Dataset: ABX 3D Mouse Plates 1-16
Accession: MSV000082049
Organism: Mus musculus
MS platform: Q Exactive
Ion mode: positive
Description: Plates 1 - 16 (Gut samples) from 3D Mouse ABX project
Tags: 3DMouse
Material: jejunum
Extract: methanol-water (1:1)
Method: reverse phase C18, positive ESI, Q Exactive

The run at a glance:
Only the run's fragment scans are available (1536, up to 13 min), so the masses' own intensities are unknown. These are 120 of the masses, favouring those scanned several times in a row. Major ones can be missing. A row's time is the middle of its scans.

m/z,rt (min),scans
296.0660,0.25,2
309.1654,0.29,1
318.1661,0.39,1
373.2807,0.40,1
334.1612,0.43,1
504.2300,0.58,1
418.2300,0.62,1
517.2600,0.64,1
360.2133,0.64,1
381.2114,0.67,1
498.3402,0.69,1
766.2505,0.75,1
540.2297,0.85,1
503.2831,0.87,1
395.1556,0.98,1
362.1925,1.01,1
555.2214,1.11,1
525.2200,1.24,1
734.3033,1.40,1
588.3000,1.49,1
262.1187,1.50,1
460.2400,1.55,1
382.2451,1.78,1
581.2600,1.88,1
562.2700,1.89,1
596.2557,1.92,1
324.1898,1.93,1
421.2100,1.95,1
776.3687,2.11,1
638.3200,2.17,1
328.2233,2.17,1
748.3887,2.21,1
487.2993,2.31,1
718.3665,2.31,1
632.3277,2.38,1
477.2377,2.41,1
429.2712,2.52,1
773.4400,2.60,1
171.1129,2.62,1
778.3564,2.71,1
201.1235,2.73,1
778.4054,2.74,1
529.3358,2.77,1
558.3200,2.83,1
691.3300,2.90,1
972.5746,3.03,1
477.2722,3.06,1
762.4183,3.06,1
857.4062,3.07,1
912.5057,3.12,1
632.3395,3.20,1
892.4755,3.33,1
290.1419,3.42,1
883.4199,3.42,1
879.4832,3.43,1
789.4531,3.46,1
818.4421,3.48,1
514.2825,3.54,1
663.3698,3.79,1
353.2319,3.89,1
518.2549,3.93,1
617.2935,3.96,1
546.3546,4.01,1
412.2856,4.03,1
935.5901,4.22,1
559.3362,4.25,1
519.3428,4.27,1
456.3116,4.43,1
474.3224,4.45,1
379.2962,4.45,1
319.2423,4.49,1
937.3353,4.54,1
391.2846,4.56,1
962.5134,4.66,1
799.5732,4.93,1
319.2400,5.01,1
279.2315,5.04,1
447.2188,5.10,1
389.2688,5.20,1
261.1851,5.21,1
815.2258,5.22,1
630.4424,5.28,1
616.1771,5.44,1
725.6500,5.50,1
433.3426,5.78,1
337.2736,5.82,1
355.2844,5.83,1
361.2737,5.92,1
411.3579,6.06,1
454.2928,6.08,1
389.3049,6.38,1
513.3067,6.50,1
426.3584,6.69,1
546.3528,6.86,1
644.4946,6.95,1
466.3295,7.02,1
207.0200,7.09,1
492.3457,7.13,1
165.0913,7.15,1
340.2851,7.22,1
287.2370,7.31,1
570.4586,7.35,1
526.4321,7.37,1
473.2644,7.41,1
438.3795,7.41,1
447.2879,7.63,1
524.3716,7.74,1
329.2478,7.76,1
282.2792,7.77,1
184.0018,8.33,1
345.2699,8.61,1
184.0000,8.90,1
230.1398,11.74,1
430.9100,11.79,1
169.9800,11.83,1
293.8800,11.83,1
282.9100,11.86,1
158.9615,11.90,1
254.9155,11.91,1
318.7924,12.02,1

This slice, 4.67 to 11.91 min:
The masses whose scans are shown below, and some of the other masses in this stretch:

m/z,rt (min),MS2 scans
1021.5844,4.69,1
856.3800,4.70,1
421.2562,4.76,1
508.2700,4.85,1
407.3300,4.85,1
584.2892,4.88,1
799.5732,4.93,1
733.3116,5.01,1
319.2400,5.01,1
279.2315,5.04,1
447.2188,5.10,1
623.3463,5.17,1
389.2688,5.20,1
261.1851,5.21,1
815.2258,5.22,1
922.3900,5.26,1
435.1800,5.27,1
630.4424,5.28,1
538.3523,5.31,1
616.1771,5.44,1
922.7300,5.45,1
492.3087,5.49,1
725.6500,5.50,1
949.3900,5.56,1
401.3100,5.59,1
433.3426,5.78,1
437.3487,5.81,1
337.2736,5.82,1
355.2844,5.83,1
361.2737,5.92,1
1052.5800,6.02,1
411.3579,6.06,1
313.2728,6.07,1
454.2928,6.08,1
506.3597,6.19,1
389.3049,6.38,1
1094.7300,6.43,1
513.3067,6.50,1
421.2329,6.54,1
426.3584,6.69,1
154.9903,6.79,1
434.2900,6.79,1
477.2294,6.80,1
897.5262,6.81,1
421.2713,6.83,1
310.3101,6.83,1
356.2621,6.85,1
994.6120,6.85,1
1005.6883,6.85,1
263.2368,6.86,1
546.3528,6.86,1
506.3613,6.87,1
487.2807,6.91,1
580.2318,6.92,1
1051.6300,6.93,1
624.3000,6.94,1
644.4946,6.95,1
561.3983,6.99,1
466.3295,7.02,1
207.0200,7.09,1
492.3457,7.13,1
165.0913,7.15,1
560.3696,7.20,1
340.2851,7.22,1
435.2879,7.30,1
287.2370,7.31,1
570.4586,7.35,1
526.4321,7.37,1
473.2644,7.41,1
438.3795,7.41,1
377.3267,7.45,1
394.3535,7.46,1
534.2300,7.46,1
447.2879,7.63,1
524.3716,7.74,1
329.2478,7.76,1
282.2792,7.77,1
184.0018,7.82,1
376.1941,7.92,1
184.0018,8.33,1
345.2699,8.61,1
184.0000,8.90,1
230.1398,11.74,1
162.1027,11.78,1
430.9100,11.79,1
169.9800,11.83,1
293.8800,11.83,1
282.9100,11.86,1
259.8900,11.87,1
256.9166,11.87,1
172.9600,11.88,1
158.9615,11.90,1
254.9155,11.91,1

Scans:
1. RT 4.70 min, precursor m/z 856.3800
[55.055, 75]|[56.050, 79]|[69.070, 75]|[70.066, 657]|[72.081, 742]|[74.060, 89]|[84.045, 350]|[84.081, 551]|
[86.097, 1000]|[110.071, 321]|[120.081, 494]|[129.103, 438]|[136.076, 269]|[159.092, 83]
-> Small ions: 159.092 C10H11N2+, 136.076 C8H10NO+, 120.081 C8H10N+, 110.071 C5H8N3+, 86.097 C5H12N+, 84.081 C5H10N+, 84.045 C4H6NO+, 74.060 C3H8NO+, 72.081 C4H10N+, 70.066 C4H8N+, 69.070 C5H9+, 56.050 C3H6N+, 55.055 C4H7+. Often a marker: 136.076 (tyrosine immonium), 120.081 (phenylalanine immonium), 110.071 (histidine immonium); isomers are possible.

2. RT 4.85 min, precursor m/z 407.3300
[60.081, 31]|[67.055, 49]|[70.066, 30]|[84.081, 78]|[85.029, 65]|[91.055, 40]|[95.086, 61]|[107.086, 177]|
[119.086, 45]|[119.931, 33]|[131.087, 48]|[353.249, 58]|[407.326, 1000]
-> Small ions: 119.086 C9H11+, 107.086 C8H11+, 95.086 C7H11+, 91.055 C7H7+, 85.029 C4H5O2+, 84.081 C5H10N+, 70.066 C4H8N+, 67.055 C5H7+, 60.081 C3H10N+. Often a marker: 91.055 (benzyl or tropylium), 85.029 (the acylcarnitine marker), 84.081 (lysine or pipecolate immonium); isomers are possible.

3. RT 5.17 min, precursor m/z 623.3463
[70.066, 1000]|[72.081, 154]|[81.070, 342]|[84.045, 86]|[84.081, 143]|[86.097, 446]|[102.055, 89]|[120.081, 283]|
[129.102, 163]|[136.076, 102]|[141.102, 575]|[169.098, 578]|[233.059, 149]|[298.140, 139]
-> Small ions: 136.076 C8H10NO+, 120.081 C8H10N+, 102.055 C4H8NO2+, 86.097 C5H12N+, 84.081 C5H10N+, 84.045 C4H6NO+, 81.070 C6H9+, 72.081 C4H10N+, 70.066 C4H8N+. Often a marker: 120.081 (phenylalanine immonium), 86.097 (leucine or isoleucine immonium), 70.066 (proline immonium); isomers are possible.

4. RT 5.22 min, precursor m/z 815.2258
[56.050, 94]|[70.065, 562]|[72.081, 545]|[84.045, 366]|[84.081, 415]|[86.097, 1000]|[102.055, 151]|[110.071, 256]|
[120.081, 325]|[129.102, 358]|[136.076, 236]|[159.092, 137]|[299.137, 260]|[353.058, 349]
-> Small ions: 159.092 C10H11N2+, 136.076 C8H10NO+, 120.081 C8H10N+, 110.071 C5H8N3+, 102.055 C4H8NO2+, 86.097 C5H12N+, 84.081 C5H10N+, 84.045 C4H6NO+, 72.081 C4H10N+, 70.065 C4H8N+, 56.050 C3H6N+. Often a marker: 136.076 (tyrosine immonium), 120.081 (phenylalanine immonium), 110.071 (histidine immonium); isomers are possible.

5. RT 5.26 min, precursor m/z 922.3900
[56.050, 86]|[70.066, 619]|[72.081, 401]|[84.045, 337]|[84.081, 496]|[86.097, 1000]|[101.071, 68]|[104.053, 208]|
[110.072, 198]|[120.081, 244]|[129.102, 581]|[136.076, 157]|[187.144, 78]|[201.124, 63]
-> Small ions: 136.076 C8H10NO+, 120.081 C8H10N+, 110.072 C5H8N3+, 101.071 C4H9N2O+, 86.097 C5H12N+, 84.081 C5H10N+, 84.045 C4H6NO+, 72.081 C4H10N+, 70.066 C4H8N+, 56.050 C3H6N+. Often a marker: 136.076 (tyrosine immonium), 120.081 (phenylalanine immonium), 110.072 (histidine immonium); isomers are possible.

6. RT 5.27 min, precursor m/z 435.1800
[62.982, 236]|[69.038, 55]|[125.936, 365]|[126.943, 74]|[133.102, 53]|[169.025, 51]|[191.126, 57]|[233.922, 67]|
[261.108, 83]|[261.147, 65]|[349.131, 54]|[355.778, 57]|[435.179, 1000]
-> Small ions: 169.025 C6H5N2O4+, 133.102 C10H13+.

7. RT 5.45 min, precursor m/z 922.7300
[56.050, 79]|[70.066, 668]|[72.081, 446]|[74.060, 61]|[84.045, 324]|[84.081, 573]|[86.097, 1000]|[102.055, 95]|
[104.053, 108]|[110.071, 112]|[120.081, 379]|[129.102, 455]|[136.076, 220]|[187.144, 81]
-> Small ions: 136.076 C8H10NO+, 120.081 C8H10N+, 110.071 C5H8N3+, 102.055 C4H8NO2+, 86.097 C5H12N+, 84.081 C5H10N+, 84.045 C4H6NO+, 74.060 C3H8NO+, 72.081 C4H10N+, 70.066 C4H8N+, 56.050 C3H6N+. Often a marker: 136.076 (tyrosine immonium), 120.081 (phenylalanine immonium), 86.097 (leucine or isoleucine immonium); isomers are possible.

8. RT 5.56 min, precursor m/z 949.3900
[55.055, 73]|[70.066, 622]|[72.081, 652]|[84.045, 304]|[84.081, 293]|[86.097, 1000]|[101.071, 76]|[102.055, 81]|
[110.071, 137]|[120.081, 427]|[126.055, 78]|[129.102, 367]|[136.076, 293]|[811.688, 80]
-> Small ions: 136.076 C8H10NO+, 126.055 C6H8NO2+, 120.081 C8H10N+, 110.071 C5H8N3+, 102.055 C4H8NO2+, 101.071 C4H9N2O+, 86.097 C5H12N+, 84.081 C5H10N+, 84.045 C4H6NO+, 72.081 C4H10N+, 70.066 C4H8N+, 55.055 C4H7+. Often a marker: 136.076 (tyrosine immonium), 120.081 (phenylalanine immonium), 86.097 (leucine or isoleucine immonium); isomers are possible.

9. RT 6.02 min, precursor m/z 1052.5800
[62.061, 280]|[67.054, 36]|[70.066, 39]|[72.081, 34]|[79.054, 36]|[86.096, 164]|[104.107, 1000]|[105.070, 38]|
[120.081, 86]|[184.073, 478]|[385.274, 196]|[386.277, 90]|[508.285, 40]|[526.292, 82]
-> Tentative composition C54H89N2O14P2+. What was isolated is the M+1 isotope of that ion.

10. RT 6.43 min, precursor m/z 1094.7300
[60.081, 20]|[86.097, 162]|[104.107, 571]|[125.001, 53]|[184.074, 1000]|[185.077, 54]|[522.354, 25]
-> Small ions: 104.107 C5H14NO+, 86.097 C5H12N+. Often a marker: 104.107 (choline); isomers are possible.

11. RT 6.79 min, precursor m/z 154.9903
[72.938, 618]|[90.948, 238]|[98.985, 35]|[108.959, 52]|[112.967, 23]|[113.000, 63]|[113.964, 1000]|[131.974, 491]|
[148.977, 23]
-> Likely inorganic or metal-containing ion.

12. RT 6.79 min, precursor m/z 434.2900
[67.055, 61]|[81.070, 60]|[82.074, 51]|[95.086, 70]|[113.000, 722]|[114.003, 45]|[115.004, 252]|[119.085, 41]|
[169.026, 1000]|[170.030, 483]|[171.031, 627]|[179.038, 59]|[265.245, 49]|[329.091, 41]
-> Small ions: 95.086 C7H11+, 81.070 C6H9+, 67.055 C5H7+.

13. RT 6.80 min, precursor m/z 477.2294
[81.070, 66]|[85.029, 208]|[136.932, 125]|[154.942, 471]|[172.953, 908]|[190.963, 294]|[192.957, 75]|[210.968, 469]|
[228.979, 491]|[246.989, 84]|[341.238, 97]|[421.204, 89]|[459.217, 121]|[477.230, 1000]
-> Small ions: 85.029 C4H5O2+, 81.070 C6H9+.

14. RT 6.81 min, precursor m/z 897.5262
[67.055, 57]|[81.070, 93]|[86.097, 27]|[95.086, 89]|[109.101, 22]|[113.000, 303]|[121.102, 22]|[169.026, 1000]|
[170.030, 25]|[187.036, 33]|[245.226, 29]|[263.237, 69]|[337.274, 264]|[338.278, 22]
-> Tentative composition C44H83O14P2+. This ion alone may not settle the call.
Fragment ions:
337.274 C21H37O3+
263.237 C18H31O+
169.026 C4H10O5P+
113.000 CH6O4P+
95.086 C7H11+
81.070 C6H9+
67.055 C5H7+

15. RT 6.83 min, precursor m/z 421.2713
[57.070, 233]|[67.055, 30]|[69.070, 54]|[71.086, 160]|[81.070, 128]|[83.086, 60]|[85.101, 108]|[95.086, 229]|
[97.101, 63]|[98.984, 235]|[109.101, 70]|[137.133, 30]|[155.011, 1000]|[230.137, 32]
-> Tentative composition C21H42O6P+. Likely class: Glycerophospholipids.
Chance of each structure for C21H41O6P [M+H]+:
CPA(18:0/0:0), CCCCCCCCCCCCCCCCCC(=O)OCC1COP(=O)(O)O1, p=0.41
other, p=0.59
Fragment ions:
155.011 C3H8O5P+
109.101 C8H13+
98.984 H4O4P+
97.101 C7H13+
95.086 C7H11+
85.101 C6H13+
83.086 C6H11+
81.070 C6H9+
71.086 C5H11+
69.070 C5H9+
57.070 C4H9+

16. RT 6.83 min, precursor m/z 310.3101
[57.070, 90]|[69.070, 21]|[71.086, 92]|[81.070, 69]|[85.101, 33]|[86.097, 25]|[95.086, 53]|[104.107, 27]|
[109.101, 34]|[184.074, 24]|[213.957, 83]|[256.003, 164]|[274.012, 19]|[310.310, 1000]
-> Tentative composition C20H40NO+. This scan alone may not settle the call.
Fragment ions:
310.310 C20H40NO+ (precursor)
109.101 C8H13+
104.107 C5H14NO+
95.086 C7H11+
86.097 C5H12N+
85.101 C6H13+
81.070 C6H9+
71.086 C5H11+
69.070 C5H9+
57.070 C4H9+

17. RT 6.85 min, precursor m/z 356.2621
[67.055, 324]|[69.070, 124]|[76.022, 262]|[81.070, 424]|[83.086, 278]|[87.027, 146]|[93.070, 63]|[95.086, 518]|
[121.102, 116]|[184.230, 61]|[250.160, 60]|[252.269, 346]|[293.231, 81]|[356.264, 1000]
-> Tentative composition C20H38NO2S+.
Chance of each structure for C20H37NO2S [M+H]+:
CCCCCCCCC=CCCCCCCC1NC(C(=O)O)CS1 (in silico), p=0.20
other, p=0.80
Fragment ions:
356.264 C20H38NO2S+ (precursor)
293.231 C19H33S+ (CH5NO2 lost)
252.269 C17H34N+ (C3H4O2S lost)
121.102 C9H13+
95.086 C7H11+
93.070 C7H9+
87.027 C4H7S+
83.086 C6H11+
81.070 C6H9+
76.022 C2H6NS+
69.070 C5H9+
67.055 C5H7+

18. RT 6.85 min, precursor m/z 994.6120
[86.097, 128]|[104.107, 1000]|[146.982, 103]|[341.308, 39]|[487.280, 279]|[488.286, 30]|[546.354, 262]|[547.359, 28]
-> Small ions: 104.107 C5H14NO+, 86.097 C5H12N+. Often a marker: 104.107 (choline); isomers are possible.

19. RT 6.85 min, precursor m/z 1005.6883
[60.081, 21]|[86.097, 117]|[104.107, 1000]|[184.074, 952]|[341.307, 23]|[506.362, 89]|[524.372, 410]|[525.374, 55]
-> Small ions: 104.107 C5H14NO+, 86.097 C5H12N+. Often a marker: 104.107 (choline); isomers are possible.

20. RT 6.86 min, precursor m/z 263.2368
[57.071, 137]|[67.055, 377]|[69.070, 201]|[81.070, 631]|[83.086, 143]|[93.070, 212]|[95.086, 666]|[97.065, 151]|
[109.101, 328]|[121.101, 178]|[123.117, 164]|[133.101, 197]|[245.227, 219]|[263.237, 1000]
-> Ion formula C18H31O+; adduct and structure open. Likely class: Fatty Acyls.
Fragment ions:
263.237 C18H31O+ (precursor)
245.227 C18H29+ (H2O lost)
133.101 C10H13+ (C8H18O lost)
123.117 C9H15+ (C9H16O lost)
121.101 C9H13+ (C9H18O lost)
109.101 C8H13+ (C10H18O lost)
97.065 C6H9O+ (C12H22 lost)
95.086 C7H11+ (C11H20O lost)
93.070 C7H9+ (C11H22O lost)
83.086 C6H11+ (C12H20O lost)
81.070 C6H9+ (C12H22O lost)
69.070 C5H9+ (C13H22O lost)
67.055 C5H7+ (C13H24O lost)
57.071 C4H9+

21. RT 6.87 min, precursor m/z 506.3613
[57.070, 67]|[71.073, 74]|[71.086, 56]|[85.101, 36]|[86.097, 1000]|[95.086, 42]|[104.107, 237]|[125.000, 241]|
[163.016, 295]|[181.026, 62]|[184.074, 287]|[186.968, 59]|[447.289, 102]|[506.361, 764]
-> Probably LPC 18:0, C26H54NO7P, as [M+H-H2O]+.
Fragment ions:
506.361 C26H53NO6P+ (precursor)
447.289 C23H44O6P+ (C3H9N lost)
184.074 C5H15NO4P+
181.026 C5H10O5P+
163.016 C5H8O4P+
125.000 C2H6O4P+
104.107 C5H14NO+
95.086 C7H11+
86.097 C5H12N+
71.086 C5H11+
57.070 C4H9+

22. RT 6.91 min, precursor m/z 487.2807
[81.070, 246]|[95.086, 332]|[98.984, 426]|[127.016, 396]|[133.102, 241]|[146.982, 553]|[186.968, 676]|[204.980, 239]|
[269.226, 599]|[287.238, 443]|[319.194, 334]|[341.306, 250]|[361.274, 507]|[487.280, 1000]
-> C23H45NaO7P+; most likely C23H45O7P as [M+Na]+. No structure assigned. This scan alone may not settle the call.
Chance of each structure for C23H45O7P [M+Na]+:
CCCCCCCCCCCCCCCCCC(=O)OCC(O)COP1(=O)OCCO1 (in silico), p=0.09
C=COP(=O)(O)OCC(CO)OC(=O)CCCCCCCCCCCCCCCCC, p=0.06
other, p=0.85
Fragment ions:
487.280 C23H45NaO7P+ (precursor)
341.306 C21H41O3+ (C2H4NaO4P lost)
287.238 C20H31O+
269.226 C20H29+
146.982 C2H5NaO4P+
133.102 C10H13+
95.086 C7H11+
81.070 C6H9+

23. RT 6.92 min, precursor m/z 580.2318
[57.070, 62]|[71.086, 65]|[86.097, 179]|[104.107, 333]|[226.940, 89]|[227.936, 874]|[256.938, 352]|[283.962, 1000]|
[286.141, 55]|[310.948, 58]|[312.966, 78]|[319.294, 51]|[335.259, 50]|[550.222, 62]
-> Small ions: 104.107 C5H14NO+, 86.097 C5H12N+, 71.086 C5H11+, 57.070 C4H9+. Often a marker: 104.107 (choline), 86.097 (leucine or isoleucine immonium); isomers are possible.

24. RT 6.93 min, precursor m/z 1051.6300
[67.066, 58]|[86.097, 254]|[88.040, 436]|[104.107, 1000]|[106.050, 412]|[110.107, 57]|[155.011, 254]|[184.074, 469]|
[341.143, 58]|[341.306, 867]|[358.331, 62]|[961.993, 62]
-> Small ions: 106.050 C3H8NO3+, 104.107 C5H14NO+, 88.040 C3H6NO2+, 86.097 C5H12N+. Often a marker: 104.107 (choline); isomers are possible.

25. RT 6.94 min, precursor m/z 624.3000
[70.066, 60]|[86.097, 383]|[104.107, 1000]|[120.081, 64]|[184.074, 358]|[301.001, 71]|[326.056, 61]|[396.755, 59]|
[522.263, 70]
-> Small ions: 120.081 C8H10N+, 104.107 C5H14NO+, 86.097 C5H12N+, 70.066 C4H8N+. Often a marker: 104.107 (choline); isomers are possible.

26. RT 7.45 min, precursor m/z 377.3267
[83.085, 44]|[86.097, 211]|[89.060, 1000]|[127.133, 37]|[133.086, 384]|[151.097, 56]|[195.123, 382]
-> Small ions: 133.086 C6H13O3+, 89.060 C4H9O2+, 86.097 C5H12N+. Often a marker: 133.086 (polyethylene glycol unit), 89.060 (polyethylene glycol unit), 86.097 (leucine or isoleucine immonium); isomers are possible.

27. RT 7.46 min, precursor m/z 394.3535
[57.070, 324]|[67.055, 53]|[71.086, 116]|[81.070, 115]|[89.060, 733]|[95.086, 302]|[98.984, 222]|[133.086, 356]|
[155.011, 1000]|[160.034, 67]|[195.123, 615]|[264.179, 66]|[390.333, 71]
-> Tentative composition C21H48NO5+. Likely class: Organooxygen compounds.
Chance of each structure for C21H44O5 [M+NH4]+:
2-[2-[2-(2-tridecoxyethoxy)ethoxy]ethoxy]ethanol, CCCCCCCCCCCCCOCCOCCOCCOCCO, p=0.27
2-[2-[2-(2-tridecan-7-yloxyethoxy)ethoxy]ethoxy]ethanol, CCCCCCC(CCCCCC)OCCOCCOCCOCCO, p=0.04
CCCCCCCCCCCC(C)OCCOCCOCCOCCO (in silico), p=0.04
other, p=0.65
Fragment ions:
195.123 C8H19O5+ (C13H29N lost)
95.086 C7H11+
81.070 C6H9+
71.086 C5H11+
67.055 C5H7+
57.070 C4H9+

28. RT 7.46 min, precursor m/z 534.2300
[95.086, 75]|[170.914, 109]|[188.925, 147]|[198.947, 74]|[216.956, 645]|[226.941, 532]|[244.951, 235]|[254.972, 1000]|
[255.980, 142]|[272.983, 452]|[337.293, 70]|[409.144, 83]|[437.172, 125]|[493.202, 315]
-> Small ions: 95.086 C7H11+.

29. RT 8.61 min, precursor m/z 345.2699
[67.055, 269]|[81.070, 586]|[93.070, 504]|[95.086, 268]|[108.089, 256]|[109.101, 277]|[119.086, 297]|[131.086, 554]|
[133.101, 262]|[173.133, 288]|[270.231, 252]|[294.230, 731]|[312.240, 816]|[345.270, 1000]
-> Tentative composition C23H35O2+. What was isolated is the M+2 isotope of that ion.

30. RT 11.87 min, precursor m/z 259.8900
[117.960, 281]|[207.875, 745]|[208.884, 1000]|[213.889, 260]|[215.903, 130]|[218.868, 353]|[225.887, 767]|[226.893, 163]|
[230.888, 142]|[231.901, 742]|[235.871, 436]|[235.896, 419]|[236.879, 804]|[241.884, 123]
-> Likely inorganic or metal-containing ion.

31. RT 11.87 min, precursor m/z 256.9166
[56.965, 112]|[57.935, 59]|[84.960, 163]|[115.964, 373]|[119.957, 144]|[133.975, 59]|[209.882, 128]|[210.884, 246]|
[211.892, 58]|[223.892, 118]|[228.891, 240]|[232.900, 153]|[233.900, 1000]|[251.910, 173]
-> Likely inorganic or metal-containing ion.

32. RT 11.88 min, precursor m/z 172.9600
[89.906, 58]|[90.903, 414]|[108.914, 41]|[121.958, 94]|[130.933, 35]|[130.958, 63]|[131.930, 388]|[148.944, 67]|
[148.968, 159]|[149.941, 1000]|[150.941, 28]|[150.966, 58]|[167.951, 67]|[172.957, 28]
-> Likely inorganic or metal-containing ion.

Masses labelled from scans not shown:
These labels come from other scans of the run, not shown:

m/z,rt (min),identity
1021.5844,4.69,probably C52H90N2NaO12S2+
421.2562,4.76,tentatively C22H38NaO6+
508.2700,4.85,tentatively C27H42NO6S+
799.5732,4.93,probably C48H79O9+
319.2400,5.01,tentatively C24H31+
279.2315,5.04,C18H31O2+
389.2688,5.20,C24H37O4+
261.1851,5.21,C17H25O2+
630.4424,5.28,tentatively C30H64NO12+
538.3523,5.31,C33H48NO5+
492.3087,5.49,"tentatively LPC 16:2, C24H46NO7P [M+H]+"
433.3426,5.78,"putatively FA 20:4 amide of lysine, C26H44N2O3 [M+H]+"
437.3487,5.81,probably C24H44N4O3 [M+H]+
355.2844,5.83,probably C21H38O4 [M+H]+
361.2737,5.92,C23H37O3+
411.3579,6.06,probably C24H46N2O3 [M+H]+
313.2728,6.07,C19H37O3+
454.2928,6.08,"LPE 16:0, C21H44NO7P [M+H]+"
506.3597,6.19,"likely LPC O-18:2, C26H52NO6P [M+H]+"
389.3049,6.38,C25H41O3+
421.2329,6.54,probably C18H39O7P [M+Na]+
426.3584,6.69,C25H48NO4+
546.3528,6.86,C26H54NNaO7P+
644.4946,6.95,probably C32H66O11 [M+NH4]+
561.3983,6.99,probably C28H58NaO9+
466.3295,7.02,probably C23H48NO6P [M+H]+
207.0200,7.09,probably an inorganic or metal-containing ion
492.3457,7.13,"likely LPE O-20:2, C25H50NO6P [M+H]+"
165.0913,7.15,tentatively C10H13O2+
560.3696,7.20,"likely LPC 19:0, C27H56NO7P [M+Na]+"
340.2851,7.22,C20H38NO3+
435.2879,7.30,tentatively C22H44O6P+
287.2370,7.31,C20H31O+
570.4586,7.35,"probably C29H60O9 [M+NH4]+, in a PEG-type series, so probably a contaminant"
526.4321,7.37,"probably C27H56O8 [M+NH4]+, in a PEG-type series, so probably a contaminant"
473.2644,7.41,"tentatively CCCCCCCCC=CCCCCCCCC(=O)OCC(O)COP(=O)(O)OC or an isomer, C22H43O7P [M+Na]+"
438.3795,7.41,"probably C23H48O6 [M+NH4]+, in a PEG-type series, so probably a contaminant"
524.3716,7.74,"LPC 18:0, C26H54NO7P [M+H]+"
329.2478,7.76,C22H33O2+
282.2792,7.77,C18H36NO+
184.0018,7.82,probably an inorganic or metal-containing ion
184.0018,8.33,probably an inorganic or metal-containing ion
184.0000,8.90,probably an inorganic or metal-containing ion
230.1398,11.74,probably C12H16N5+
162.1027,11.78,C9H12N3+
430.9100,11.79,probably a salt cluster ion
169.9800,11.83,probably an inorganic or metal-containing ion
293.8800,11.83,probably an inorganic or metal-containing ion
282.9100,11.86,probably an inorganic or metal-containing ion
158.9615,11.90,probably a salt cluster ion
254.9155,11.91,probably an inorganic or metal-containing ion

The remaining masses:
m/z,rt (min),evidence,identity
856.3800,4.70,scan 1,unassigned
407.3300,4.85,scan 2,unassigned
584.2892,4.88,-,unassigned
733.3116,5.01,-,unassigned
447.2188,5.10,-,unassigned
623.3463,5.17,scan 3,unassigned
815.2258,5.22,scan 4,unassigned
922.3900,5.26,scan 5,unassigned
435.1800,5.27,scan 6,unassigned
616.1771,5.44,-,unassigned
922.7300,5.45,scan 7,unassigned
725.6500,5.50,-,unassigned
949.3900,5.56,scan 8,unassigned
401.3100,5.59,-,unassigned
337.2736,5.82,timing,probably [M+H-H2O]+ of the molecule that gives 355.2844 (C21H38O4)
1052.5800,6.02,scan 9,perhaps an isotope peak of C54H89N2O14P2+
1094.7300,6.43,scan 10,unassigned
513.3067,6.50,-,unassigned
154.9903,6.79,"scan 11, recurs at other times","probably an inorganic or metal-containing ion (perhaps background, or a peak's tail)"
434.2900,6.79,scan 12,unassigned
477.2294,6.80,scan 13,unassigned
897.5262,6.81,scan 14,tentatively C44H83O14P2+
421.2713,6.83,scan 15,tentatively C21H42O6P+
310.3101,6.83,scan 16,tentatively C20H40NO+
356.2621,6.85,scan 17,tentatively C20H38NO2S+
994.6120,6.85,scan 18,unassigned
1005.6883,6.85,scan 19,unassigned
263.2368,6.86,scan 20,C18H31O+
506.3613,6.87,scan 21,"likely LPC 18:0, C26H54NO7P [M+H-H2O]+"
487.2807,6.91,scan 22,probably C23H45O7P [M+Na]+
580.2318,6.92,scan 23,unassigned
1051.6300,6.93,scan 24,unassigned
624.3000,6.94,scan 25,unassigned
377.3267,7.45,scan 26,unassigned
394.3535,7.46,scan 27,"tentatively C21H48NO5+, in a PEG-type series, so probably a contaminant"
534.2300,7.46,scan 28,unassigned
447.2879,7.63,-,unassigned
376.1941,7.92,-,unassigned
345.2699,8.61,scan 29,perhaps an isotope peak of C23H35O2+
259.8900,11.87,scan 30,probably an inorganic or metal-containing ion
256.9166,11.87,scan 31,probably an inorganic or metal-containing ion
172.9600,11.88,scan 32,probably an inorganic or metal-containing ion

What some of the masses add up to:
- At 5.83 min, 2 masses probably come from one molecule, C21H38O4: 355.2844 [M+H]+ and 337.2736 [M+H-H2O]+.